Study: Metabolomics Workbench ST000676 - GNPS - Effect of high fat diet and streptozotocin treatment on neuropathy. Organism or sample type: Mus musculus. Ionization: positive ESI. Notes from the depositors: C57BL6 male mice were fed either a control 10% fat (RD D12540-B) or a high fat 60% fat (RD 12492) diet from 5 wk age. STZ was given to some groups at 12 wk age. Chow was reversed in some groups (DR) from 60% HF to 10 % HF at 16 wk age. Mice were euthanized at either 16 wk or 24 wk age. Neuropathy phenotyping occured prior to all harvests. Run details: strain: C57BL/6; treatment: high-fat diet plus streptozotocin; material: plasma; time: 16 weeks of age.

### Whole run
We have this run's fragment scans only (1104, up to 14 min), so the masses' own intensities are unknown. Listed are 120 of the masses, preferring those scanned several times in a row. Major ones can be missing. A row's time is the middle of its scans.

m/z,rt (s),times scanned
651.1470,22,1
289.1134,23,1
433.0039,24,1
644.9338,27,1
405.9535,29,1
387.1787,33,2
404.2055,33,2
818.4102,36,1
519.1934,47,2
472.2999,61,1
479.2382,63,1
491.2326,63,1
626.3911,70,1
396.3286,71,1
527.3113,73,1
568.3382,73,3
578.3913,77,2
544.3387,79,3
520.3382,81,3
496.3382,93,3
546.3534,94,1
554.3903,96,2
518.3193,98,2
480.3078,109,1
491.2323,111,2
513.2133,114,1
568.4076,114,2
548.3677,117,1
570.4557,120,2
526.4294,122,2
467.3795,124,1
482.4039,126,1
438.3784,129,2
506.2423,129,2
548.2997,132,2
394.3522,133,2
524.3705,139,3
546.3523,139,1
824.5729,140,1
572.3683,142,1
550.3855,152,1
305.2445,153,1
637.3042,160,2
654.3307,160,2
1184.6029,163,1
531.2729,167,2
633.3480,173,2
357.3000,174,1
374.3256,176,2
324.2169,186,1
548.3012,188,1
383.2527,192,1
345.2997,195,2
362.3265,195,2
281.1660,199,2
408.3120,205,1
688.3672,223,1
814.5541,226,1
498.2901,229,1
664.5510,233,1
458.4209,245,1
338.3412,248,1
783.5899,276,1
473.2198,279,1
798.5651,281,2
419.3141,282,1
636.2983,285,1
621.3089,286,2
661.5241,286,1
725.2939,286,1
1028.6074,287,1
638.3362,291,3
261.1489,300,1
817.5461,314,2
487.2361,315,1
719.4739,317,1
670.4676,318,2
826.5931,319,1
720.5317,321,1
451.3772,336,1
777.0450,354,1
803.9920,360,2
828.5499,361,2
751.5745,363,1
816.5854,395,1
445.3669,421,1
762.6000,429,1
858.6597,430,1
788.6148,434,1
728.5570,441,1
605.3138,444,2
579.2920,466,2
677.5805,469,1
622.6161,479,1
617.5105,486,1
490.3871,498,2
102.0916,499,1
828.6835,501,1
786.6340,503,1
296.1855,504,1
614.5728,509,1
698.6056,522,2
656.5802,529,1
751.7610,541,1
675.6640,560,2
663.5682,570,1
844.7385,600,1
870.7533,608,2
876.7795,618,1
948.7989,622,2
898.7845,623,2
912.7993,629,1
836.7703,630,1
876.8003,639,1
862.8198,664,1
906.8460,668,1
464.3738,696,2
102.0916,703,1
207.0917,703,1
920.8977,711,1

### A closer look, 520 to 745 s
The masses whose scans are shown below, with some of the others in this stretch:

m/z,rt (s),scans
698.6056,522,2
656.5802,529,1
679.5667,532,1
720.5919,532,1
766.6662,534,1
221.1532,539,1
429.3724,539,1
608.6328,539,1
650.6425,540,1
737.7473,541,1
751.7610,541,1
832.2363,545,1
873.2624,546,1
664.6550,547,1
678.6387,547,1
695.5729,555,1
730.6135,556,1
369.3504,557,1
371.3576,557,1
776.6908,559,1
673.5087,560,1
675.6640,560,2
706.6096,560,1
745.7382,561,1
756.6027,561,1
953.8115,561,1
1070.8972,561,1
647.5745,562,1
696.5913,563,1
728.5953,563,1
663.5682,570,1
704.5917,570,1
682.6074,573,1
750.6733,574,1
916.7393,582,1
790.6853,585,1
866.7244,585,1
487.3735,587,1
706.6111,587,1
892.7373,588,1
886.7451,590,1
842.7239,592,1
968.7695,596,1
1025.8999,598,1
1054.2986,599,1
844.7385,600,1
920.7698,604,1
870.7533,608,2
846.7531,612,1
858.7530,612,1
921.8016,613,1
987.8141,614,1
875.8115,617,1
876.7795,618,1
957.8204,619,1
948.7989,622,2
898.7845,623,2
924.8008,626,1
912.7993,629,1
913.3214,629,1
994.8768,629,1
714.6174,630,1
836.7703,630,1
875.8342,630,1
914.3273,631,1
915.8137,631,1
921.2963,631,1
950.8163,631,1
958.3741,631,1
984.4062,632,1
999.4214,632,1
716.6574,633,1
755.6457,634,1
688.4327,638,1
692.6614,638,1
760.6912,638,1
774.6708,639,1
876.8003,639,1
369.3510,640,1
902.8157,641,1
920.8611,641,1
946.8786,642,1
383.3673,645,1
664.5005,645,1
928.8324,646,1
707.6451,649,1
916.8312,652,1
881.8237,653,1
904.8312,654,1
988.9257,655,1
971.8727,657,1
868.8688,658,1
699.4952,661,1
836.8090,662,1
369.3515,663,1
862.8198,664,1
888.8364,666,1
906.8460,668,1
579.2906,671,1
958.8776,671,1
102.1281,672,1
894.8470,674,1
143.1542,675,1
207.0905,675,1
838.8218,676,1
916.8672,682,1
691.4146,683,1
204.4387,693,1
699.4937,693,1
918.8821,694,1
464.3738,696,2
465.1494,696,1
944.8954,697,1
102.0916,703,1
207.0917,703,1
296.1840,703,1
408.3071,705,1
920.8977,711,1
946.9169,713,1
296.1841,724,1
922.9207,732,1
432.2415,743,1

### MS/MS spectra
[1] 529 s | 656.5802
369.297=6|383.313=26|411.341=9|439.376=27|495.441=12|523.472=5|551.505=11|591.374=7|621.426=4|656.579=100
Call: Ion formula C39H78NO6+; adduct and structure open. Class: Glycerolipids.
Assigned peaks: 656.579 C39H78NO6+ precursor; 523.472 C33H63O4+; 495.441 C31H59O4+; 439.376 C27H51O4+; 383.313 C23H43O4+; 369.297 C22H41O4+

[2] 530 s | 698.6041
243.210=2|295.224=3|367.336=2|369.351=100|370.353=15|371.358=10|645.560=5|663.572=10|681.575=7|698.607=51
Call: Likely formula C45H76O4 ([M+NH4]+, ion C45H80NO4+). Class: Steroids and steroid derivatives.
Assigned peaks: 698.607 C45H80NO4+ precursor; 663.572 C45H75O3+ loss of H2O + NH3; 645.560 C45H73O2+ loss of 2 H2O + NH3; 369.351 C27H45+

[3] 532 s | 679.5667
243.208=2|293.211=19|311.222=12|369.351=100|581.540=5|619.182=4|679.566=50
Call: Ion formula C45H75O4+; adduct and structure open. Class: Steroids and steroid derivatives.
Assigned peaks: 679.566 C45H75O4+ precursor; 369.351 C27H45+; 311.222 C18H31O4+; 293.211 C18H29O3+

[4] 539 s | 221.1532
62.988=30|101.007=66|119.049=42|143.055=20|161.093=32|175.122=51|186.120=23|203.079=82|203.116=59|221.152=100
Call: Ion formula probably C14H21O2+. Much of the strong signal is not assigned to this ion.

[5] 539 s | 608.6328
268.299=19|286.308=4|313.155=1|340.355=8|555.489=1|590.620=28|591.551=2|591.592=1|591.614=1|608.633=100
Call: Likely formula C40H81NO2 ([M+H]+, ion C40H82NO2+). Class: Fatty Acyls.
Assigned peaks: 608.633 C40H82NO2+ precursor; 590.620 C40H80NO+ loss of H2O; 340.355 C22H46NO+; 268.299 C18H38N+

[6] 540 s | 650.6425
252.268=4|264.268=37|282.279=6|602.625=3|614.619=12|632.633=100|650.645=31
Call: Level 3: Cer 18:1;O2/24:0 | C42H83NO3 | [M+H]+.
Assigned peaks: 650.645 C42H84NO3+ precursor; 632.633 C42H82NO2+ loss of H2O; 614.619 C42H80NO+ loss of 2 H2O; 282.279 C18H36NO+; 264.268 C18H34N+

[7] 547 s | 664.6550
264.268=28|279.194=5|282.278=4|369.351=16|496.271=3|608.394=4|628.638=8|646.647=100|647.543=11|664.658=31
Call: Likely formula C43H85NO3 ([M+H]+, ion C43H86NO3+). Class: Sphingolipids.
Assigned peaks: 664.658 C43H86NO3+ precursor; 646.647 C43H84NO2+ loss of H2O; 628.638 C43H82NO+ loss of 2 H2O; 282.278 C18H36NO+; 264.268 C18H34N+

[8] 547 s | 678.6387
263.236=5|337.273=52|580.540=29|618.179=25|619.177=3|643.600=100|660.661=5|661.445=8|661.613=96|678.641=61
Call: Likely formula C43H80O4 ([M+NH4]+, ion C43H84NO4+). Class: Glycerolipids.
Assigned peaks: 678.641 C43H84NO4+ precursor; 661.613 C43H81O4+ loss of NH3; 643.600 C43H79O3+ loss of H2O + NH3; 337.273 C21H37O3+; 263.236 C18H31O+

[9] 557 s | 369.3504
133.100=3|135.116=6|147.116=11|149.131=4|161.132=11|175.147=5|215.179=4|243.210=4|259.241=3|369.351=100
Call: Ion formula C27H45+; adduct and structure open. Class: Steroids and steroid derivatives.
Assigned peaks: 369.351 C27H45+ precursor; 259.241 C19H31+; 243.210 C18H27+; 215.179 C16H23+; 161.132 C12H17+; 149.131 C11H17+; 147.116 C11H15+; 135.116 C10H15+

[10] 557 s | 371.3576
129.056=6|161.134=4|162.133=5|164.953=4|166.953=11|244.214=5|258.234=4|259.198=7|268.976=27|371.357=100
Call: Ion formula probably C27H45+. What was isolated is the M+2 isotope of that ion.

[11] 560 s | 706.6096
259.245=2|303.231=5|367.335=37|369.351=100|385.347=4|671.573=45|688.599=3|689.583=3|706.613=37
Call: Lipid CE 20:4;O (C47H76O3, [M+NH4]+); chains and positions are not fixed.
Assigned peaks: 706.613 C47H80NO3+ precursor; 671.573 C47H75O2+ loss of H2O + NH3; 369.351 C27H45+; 367.335 C27H43+; 303.231 C20H31O2+

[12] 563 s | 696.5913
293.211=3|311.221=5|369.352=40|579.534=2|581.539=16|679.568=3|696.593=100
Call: Ion formula C45H78NO4+; adduct and structure open. Class: Steroids and steroid derivatives.
Assigned peaks: 696.593 C45H78NO4+ precursor; 679.568 C45H75O4+ loss of NH3; 579.534 C37H71O4+; 369.352 C27H45+; 311.221 C18H31O4+; 293.211 C18H29O3+

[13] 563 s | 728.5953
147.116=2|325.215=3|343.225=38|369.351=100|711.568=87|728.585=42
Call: Ion formula C47H79NNaO3+; adduct and structure open. This ion alone may not settle the call.
Assigned peaks: 711.568 C47H76NaO3+ loss of NH3; 369.351 C27H45+

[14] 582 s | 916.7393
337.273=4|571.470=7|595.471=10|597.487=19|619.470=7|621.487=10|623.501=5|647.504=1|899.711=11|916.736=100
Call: Level 3: TG 56:10 | C59H94O6 | [M+NH4]+.
Assigned peaks: 916.736 C59H98NO6+ precursor; 899.711 C59H95O6+ loss of NH3; 647.504 C43H67O4+; 623.501 C41H67O4+; 621.487 C41H65O4+; 619.470 C41H63O4+; 597.487 C39H65O4+; 595.471 C39H63O4+; 571.470 C37H63O4+; 337.273 C21H37O3+

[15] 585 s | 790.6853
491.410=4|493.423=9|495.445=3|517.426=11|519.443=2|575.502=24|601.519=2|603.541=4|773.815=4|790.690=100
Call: Likely formula C49H88O6 ([M+NH4]+, ion C49H92NO6+). Class: Glycerolipids.
Assigned peaks: 790.690 C49H92NO6+ precursor; 601.519 C39H69O4+; 575.502 C37H67O4+; 519.443 C33H59O4+; 517.426 C33H57O4+; 493.423 C31H57O4+; 491.410 C31H55O4+

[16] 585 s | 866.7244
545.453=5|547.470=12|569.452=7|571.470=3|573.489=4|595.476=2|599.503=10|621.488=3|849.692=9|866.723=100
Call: Ion formula C55H96NO6+; adduct and structure open. Class: Glycerolipids.
Assigned peaks: 866.723 C55H96NO6+ precursor; 849.692 C55H93O6+ loss of NH3; 621.488 C41H65O4+; 599.503 C39H67O4+; 595.476 C35H65NO6+•; 571.470 C37H63O4+; 569.452 C37H61O4+; 547.470 C35H63O4+; 545.453 C35H61O4+

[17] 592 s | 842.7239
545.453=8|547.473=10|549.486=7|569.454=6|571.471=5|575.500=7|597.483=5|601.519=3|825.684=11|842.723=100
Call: Ion formula C53H96NO6+; adduct and structure open. Class: Glycerolipids.
Assigned peaks: 842.723 C53H96NO6+ precursor; 601.519 C39H69O4+; 575.500 C37H67O4+; 571.471 C37H63O4+; 569.454 C37H61O4+; 549.486 C35H65O4+; 547.473 C35H63O4+; 545.453 C35H61O4+

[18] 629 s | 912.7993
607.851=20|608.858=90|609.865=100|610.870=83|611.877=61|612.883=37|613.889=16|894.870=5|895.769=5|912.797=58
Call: Ion formula C58H106NO6+; adduct and structure open. A better scan would help confirm this. Much of the strong signal is not assigned to this ion.

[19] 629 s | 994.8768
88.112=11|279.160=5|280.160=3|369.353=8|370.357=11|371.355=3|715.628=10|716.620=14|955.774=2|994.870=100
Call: Small ions: 88.112 C5H14N+.

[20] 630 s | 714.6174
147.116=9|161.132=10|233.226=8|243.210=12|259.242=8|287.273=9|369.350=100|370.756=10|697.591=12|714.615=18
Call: [M+NH4]+ of CE 22:6, C49H76O2 (rule-based lipid annotation).
Assigned peaks: 714.615 C49H80NO2+ precursor; 697.591 C49H77O2+ loss of NH3; 369.350 C27H45+; 287.273 C21H35+; 259.242 C19H31+; 243.210 C18H27+; 233.226 C17H29+; 161.132 C12H17+; 147.116 C11H15+

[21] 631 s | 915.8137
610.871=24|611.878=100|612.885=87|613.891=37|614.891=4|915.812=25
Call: Ion formula probably C57H107N2O6+. This ion alone may not settle the call. Much of the strong signal is not assigned to this ion.

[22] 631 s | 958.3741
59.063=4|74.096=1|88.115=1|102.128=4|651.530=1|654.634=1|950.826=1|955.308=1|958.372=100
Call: Small ions: 102.128 C6H16N+, 74.096 C4H12N+.

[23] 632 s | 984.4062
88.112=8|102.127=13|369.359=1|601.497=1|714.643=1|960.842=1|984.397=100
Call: Small ions: 102.127 C6H16N+, 88.112 C5H14N+.

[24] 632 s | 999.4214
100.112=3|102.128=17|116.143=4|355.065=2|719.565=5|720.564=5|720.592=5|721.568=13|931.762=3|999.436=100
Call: Small ions: 116.143 C7H18N+, 102.128 C6H16N+, 100.112 C6H14N+.

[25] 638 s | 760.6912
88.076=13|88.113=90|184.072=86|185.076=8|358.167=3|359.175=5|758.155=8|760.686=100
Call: Small ions: 88.113 C5H14N+, 88.076 C4H10NO+.

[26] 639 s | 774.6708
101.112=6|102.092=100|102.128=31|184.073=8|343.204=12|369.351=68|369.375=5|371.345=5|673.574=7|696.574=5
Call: Small ions: 102.128 C6H16N+, 102.092 C5H12NO+.

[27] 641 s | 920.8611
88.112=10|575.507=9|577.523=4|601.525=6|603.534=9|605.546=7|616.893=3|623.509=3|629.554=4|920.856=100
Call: Ion formula C58H114NO6+; adduct and structure open.

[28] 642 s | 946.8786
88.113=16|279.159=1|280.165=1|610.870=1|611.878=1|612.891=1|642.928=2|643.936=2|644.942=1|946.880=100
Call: Ion formula probably C60H116NO6+. A better scan would help confirm this.
Assigned peaks: 946.880 C60H116NO6+ precursor; 279.159 C16H23O4+

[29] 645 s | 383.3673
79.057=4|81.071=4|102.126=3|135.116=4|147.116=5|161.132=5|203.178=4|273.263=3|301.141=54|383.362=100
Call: Ion formula probably C28H47+. A better scan would help confirm this.

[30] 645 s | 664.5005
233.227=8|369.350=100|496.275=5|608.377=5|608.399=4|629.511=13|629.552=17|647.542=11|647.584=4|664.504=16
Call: Ion formula probably C39H70NO5S+. A better scan would help confirm this.
Assigned peaks: 664.504 C39H70NO5S+ precursor; 369.350 C27H45+

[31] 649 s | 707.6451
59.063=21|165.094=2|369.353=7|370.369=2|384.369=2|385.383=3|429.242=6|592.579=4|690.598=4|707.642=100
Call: Ion formula probably C47H83N2O2+. This ion alone may not settle the call.

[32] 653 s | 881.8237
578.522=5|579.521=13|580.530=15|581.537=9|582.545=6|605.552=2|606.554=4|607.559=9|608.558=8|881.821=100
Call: Ion formula probably C54H109N2O6+. This ion alone may not settle the call.
Assigned peaks: 881.821 C54H109N2O6+ precursor; 608.558 C38H74NO4+; 582.545 C36H72NO4+; 580.530 C36H70NO4+

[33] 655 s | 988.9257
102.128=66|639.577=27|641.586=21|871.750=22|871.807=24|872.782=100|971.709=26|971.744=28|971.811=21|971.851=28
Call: Ion formula probably C63H122NO6+. Class: Glycerolipids.
Assigned peaks: 872.782 C56H104O6+•; 871.807 C57H107O5+

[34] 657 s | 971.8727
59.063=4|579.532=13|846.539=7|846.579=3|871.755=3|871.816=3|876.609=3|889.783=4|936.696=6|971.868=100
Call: Ion formula probably C61H115N2O6+. This ion alone may not settle the call.

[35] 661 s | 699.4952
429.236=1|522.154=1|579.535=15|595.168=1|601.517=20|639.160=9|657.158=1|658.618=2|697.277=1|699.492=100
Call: Likely formula C37H73O8P ([M+Na]+, ion C37H73NaO8P+).

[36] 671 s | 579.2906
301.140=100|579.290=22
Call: Ion formula C32H44NaO8+; adduct and structure open. A better scan would help confirm this.
Assigned peaks: 579.290 C32H44NaO8+ precursor; 301.140 C16H22NaO4+

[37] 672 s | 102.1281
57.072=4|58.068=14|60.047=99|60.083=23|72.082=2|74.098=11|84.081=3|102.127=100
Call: Ion formula probably C6H16N+. Much of the strong signal is not assigned to this ion.

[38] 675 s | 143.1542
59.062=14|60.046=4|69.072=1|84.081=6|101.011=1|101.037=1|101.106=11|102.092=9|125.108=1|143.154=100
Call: Ion formula probably C8H19N2+. A better scan would help confirm this.

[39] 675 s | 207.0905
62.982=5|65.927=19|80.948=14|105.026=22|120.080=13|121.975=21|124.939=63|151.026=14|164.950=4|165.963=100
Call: Likely calcium adduct ion: CaC8H18NONa+.

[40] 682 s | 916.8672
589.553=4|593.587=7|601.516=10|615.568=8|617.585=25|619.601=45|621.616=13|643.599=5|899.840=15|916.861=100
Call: Ion formula probably C59H114NO5+.
Assigned peaks: 916.861 C59H114NO5+ precursor; 899.840 C59H111O5+ loss of NH3; 643.599 C43H79O3+; 621.616 C41H81O3+; 619.601 C41H79O3+; 617.585 C41H77O3+; 615.568 C41H75O3+; 593.587 C39H77O3+; 589.553 C39H73O3+

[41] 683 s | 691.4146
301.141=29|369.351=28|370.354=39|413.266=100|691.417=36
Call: Ion formula probably C40H60NaO8+.
Assigned peaks: 691.417 C40H60NaO8+ precursor; 369.351 C27H45+; 301.141 C16H22NaO4+

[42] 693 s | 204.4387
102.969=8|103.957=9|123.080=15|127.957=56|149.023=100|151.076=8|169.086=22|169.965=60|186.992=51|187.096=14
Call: Unknown.

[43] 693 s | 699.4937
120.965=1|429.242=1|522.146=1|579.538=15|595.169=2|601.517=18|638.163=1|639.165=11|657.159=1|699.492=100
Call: Ion formula C37H73NaO8P+; adduct and structure open. A better scan would help confirm this.

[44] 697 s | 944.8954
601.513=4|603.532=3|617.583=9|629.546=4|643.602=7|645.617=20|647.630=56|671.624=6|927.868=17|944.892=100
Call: Losses from the precursor: NH3 to 927.868. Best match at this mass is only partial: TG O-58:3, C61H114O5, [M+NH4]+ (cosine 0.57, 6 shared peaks). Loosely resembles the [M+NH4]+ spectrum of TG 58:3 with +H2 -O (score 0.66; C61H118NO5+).

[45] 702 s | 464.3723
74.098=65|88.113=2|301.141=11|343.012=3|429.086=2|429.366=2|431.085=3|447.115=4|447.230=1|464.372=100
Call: Ion formula probably C28H50NO4+. A better scan would help confirm this.

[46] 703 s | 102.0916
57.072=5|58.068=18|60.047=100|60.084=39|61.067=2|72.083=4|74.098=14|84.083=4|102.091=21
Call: Ion formula probably C5H12NO+.

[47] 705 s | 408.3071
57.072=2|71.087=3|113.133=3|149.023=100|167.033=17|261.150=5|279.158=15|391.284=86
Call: Likely formula C24H38O4 ([M+NH4]+, ion C24H42NO4+).
Assigned peaks: 391.284 C24H39O4+ loss of NH3; 279.158 C16H23O4+; 167.033 C8H7O4+; 149.023 C8H5O3+

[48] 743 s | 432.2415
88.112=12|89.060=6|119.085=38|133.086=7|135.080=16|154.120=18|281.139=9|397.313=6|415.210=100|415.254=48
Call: Small ions: 119.085 C9H11+, 89.060 C4H9O2+, 88.112 C5H14N+.

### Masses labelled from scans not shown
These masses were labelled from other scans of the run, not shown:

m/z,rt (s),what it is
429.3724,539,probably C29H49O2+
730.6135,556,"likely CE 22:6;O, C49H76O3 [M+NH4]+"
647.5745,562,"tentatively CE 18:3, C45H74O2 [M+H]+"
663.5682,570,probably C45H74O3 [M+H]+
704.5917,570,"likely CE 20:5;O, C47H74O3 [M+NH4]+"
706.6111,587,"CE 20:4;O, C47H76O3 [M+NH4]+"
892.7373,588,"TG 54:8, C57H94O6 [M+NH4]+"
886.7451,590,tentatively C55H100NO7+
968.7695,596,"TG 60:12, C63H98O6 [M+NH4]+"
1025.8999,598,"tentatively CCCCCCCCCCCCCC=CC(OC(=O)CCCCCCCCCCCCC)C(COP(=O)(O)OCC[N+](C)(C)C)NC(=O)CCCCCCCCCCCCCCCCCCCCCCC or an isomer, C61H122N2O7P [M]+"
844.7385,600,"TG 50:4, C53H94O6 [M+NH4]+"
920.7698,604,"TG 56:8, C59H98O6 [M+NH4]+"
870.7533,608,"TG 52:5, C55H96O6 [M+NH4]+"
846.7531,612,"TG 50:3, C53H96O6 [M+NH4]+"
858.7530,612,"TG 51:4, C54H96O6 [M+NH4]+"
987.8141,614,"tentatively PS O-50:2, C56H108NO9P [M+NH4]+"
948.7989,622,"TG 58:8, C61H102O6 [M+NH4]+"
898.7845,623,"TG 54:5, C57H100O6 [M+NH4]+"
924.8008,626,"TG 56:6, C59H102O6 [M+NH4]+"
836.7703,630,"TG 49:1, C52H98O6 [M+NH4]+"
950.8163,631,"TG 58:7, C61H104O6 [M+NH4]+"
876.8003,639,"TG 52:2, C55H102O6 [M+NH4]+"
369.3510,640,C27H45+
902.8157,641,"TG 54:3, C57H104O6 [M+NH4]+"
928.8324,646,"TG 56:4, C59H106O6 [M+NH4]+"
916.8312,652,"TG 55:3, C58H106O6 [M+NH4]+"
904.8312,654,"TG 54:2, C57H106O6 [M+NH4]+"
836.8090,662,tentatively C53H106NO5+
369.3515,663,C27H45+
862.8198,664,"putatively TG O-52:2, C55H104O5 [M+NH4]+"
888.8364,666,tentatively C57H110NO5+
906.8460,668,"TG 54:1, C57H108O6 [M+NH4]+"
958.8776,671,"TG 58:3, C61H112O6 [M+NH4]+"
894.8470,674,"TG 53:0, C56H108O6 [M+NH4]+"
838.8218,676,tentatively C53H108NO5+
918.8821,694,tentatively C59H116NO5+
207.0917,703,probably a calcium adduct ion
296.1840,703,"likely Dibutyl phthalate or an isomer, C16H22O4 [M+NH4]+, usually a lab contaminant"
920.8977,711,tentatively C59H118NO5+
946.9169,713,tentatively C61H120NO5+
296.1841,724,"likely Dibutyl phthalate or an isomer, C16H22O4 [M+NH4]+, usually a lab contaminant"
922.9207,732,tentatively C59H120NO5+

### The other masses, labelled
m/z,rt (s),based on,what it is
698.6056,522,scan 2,probably C45H76O4 [M+NH4]+
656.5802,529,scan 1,C39H78NO6+
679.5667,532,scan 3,C45H75O4+
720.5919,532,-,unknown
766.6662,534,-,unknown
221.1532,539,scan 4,tentatively C14H21O2+ (the spectrum may be mixed)
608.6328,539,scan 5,probably C40H81NO2 [M+H]+
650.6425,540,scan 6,"Cer 18:1;O2/24:0, C42H83NO3 [M+H]+"
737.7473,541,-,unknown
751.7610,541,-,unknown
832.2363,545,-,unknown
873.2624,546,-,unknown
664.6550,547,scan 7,probably C43H85NO3 [M+H]+
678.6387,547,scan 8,probably C43H80O4 [M+NH4]+
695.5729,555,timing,probably [M+H-H2O]+ of the molecule that gives 730.6135 (likely CE 22:6;O)
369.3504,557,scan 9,C27H45+
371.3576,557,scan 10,perhaps an isotope peak of C27H45+
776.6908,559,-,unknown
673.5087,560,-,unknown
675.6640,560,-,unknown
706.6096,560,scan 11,"CE 20:4;O, C47H76O3 [M+NH4]+"
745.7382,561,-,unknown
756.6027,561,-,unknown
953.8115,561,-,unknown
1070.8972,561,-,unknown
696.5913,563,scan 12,C45H78NO4+
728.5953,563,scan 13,probably C47H79NNaO3+
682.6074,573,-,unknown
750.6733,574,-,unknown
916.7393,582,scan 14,"TG 56:10, C59H94O6 [M+NH4]+"
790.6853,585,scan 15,probably C49H88O6 [M+NH4]+
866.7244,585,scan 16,C55H96NO6+
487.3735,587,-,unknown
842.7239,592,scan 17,C53H96NO6+
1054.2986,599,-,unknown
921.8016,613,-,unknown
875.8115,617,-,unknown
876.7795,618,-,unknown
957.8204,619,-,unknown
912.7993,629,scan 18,probably C58H106NO6+ (the spectrum may be mixed)
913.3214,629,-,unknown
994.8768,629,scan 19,unknown
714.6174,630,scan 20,"CE 22:6, C49H76O2 [M+NH4]+"
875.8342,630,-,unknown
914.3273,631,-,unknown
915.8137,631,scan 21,tentatively C57H107N2O6+ (the spectrum may be mixed)
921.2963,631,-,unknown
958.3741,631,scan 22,unknown
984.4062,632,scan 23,unknown
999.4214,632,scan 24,unknown
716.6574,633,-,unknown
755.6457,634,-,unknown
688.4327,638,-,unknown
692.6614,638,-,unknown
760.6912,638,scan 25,unknown
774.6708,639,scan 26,unknown
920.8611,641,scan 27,probably C58H114NO6+
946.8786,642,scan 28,tentatively C60H116NO6+
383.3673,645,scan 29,tentatively C28H47+
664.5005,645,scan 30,tentatively C39H70NO5S+
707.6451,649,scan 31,tentatively C47H83N2O2+
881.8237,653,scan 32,tentatively C54H109N2O6+
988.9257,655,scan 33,tentatively C63H122NO6+
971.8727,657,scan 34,tentatively C61H115N2O6+
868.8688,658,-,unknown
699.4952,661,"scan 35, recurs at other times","probably C37H73O8P [M+Na]+ (perhaps background, or a peak's tail)"
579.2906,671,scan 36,probably C32H44NaO8+
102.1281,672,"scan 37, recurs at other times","tentatively C6H16N+ (the spectrum may be mixed) (perhaps background, or a peak's tail)"
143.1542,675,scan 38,tentatively C8H19N2+
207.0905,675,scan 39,probably a calcium adduct ion
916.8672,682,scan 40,tentatively C59H114NO5+
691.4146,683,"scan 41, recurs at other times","tentatively C40H60NaO8+ (perhaps background, or a peak's tail)"
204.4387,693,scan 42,unknown
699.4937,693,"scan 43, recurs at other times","probably C37H73NaO8P+ (perhaps background, or a peak's tail)"
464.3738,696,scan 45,tentatively C28H50NO4+
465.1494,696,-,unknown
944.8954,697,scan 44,unknown
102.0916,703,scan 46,tentatively C5H12NO+
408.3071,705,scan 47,probably C24H38O4 [M+NH4]+
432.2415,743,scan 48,unknown

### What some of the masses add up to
- At 556 s, 2 masses probably come from one molecule, likely CE 22:6;O (C49H76O3): 730.6135 [M+NH4]+ and 695.5729 [M+H-H2O]+.